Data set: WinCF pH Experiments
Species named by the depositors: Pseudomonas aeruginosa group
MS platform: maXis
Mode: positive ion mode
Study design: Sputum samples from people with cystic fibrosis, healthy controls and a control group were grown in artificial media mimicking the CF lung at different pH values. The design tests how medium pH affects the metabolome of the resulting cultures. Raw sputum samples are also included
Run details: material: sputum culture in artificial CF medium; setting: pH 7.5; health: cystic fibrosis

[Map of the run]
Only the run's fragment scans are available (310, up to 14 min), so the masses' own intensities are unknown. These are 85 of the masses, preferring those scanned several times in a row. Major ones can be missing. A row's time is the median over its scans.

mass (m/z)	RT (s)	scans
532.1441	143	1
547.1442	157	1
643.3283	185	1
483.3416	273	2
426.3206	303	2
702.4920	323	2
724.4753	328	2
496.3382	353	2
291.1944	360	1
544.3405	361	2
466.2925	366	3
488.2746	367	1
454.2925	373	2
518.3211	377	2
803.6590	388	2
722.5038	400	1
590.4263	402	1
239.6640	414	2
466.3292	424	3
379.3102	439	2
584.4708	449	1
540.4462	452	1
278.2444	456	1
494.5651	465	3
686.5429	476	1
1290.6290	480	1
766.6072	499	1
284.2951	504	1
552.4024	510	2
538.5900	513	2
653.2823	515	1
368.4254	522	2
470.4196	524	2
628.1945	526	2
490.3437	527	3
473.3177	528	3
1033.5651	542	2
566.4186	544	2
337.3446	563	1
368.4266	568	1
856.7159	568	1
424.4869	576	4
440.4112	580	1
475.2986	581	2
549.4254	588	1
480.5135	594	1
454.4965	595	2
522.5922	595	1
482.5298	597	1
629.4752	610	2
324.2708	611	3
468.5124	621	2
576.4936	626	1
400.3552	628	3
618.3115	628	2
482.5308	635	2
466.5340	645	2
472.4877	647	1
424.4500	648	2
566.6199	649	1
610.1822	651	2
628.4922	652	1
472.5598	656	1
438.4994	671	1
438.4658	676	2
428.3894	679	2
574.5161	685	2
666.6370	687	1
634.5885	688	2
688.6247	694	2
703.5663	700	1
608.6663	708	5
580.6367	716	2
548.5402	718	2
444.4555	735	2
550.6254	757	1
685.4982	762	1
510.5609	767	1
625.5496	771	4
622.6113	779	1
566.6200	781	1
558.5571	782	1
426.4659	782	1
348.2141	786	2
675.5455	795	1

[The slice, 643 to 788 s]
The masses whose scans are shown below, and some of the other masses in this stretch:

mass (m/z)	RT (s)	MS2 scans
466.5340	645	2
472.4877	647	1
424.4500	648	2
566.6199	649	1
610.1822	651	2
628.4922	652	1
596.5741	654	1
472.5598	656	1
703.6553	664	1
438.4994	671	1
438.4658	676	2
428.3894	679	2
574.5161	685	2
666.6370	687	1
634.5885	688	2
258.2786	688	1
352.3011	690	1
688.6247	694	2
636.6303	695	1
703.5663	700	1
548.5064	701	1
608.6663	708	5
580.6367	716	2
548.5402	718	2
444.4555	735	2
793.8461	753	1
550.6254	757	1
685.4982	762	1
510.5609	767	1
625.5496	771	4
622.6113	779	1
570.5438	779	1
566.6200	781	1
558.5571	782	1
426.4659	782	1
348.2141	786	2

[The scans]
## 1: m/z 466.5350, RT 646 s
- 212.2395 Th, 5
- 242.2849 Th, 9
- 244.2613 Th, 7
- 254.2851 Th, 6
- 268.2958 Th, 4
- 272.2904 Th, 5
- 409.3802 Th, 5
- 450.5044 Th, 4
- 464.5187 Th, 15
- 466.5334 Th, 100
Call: Ion formula probably C32H68N+.

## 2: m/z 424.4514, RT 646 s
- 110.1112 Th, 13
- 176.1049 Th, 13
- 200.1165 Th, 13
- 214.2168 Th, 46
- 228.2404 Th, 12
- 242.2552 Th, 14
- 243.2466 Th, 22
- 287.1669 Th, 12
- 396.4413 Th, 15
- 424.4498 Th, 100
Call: Ion formula probably C28H58NO+.

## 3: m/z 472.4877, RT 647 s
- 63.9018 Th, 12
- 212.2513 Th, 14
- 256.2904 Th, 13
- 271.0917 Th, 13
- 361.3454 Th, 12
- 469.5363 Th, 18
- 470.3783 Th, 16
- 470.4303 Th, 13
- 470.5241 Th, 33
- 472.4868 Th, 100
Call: No confident match or formula.

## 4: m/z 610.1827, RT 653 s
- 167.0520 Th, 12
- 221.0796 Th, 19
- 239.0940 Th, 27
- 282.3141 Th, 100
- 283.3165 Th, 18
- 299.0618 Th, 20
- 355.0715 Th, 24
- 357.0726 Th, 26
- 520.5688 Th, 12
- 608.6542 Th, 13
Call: Reads as siloxane background ion. This scan alone may not settle the call. (p = 0.91)

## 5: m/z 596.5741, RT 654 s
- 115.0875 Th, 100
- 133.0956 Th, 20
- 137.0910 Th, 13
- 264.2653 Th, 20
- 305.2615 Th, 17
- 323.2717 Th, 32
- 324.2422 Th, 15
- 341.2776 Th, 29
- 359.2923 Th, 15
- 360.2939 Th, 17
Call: Low-mass fragments fit 115.0875 C5H11N2O+.

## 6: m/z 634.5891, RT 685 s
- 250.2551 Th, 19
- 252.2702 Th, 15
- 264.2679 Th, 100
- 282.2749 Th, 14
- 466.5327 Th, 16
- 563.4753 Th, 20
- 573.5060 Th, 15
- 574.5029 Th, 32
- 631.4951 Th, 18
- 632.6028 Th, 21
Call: Not annotated.

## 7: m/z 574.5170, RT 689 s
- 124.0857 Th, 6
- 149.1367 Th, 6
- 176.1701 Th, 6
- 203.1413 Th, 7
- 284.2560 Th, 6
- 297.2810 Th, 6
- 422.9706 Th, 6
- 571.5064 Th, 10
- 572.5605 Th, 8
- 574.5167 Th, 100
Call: Composition C35H69NNaO3+; not identified further. This ion alone may not settle the call.

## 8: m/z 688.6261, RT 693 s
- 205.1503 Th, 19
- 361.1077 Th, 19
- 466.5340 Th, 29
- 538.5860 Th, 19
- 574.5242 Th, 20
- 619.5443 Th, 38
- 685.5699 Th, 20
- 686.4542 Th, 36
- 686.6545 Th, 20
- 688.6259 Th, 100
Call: Ion formula probably C42H83NNaO4+. This ion alone may not settle the call.

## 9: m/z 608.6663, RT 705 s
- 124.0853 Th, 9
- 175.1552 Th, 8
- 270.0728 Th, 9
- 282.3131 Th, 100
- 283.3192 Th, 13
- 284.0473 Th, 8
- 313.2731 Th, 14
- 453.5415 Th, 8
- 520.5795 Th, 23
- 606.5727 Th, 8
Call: Ion formula probably C41H86NO+. This scan alone may not settle the call.

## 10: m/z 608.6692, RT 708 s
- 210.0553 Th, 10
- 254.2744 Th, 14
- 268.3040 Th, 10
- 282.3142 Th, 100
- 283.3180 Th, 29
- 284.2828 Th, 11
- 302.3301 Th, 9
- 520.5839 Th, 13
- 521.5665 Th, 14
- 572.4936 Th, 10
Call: Ion formula probably C41H86NO+. (p = 0.79).
Fragment ions: 521.5665: C36H73O+ loss of C5H13N; 520.5839: C36H74N+ loss of C5H12O; 282.3142: C19H40N+

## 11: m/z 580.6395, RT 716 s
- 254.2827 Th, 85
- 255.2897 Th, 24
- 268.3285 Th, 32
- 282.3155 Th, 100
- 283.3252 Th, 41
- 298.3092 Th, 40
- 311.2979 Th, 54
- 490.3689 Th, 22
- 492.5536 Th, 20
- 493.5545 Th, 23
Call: Ion formula probably C39H82NO+.

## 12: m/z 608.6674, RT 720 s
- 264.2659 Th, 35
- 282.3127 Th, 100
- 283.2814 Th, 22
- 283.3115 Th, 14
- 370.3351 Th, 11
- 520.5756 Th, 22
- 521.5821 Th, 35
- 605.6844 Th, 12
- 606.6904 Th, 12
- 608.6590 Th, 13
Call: Ion formula probably C41H86NO+. This scan alone may not settle the call. Some main peaks are unassigned, so the spectrum may be mixed.

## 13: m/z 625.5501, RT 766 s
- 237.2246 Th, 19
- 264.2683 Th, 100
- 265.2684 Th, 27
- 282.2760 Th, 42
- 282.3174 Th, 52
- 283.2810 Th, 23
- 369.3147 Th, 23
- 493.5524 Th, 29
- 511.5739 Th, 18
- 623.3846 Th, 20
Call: Ion formula probably C37H73N2O5+. Some main peaks are unassigned, so the spectrum may be mixed.

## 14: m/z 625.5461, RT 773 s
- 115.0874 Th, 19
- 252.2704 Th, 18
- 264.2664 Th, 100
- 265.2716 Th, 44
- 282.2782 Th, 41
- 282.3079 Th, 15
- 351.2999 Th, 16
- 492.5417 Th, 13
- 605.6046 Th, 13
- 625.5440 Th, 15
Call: Low-mass fragments fit 115.0874 C5H11N2O+.

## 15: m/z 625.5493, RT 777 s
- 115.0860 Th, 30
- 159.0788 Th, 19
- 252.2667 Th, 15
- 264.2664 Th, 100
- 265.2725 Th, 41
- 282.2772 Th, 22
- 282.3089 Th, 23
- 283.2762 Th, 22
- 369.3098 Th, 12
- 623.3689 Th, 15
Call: Low-mass fragments fit 115.0860 C5H11N2O+.

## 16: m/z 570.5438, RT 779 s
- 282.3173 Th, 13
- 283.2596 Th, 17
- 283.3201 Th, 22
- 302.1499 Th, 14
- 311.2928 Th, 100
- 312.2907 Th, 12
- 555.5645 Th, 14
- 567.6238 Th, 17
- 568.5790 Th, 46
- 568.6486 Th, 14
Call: Ion formula probably C35H72NO4+. This scan alone may not settle the call.

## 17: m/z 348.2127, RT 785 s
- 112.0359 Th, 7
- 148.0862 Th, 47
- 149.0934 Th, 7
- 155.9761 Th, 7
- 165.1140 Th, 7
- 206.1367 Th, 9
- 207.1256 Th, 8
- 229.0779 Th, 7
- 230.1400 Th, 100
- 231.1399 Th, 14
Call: Low-mass fragments fit 148.0862 C8H10N3+.

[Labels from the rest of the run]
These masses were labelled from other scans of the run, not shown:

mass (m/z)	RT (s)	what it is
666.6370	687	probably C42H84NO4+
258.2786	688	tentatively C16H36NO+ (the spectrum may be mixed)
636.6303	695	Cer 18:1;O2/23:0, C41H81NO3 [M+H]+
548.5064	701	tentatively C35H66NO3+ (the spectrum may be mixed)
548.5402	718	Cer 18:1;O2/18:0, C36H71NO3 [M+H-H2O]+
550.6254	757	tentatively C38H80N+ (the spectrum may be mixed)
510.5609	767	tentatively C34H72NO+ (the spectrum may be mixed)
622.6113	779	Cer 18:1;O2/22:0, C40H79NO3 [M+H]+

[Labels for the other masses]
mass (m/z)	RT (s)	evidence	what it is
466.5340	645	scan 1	tentatively C32H68N+
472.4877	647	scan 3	not assigned
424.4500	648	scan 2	tentatively C28H58NO+
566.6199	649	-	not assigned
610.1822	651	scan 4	probably a siloxane background ion
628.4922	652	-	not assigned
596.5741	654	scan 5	not assigned
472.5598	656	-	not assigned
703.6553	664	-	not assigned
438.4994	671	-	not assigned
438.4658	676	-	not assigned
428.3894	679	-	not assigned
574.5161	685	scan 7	probably C35H69NNaO3+
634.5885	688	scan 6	not assigned
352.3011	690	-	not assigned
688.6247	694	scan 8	tentatively C42H83NNaO4+
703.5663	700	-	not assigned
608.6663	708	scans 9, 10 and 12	tentatively C41H86NO+
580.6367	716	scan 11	tentatively C39H82NO+
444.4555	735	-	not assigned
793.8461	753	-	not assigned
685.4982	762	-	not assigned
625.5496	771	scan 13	tentatively C37H73N2O5+ (the spectrum may be mixed)
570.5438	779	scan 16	tentatively C35H72NO4+
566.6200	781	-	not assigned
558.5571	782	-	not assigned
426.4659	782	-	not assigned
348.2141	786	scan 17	not assigned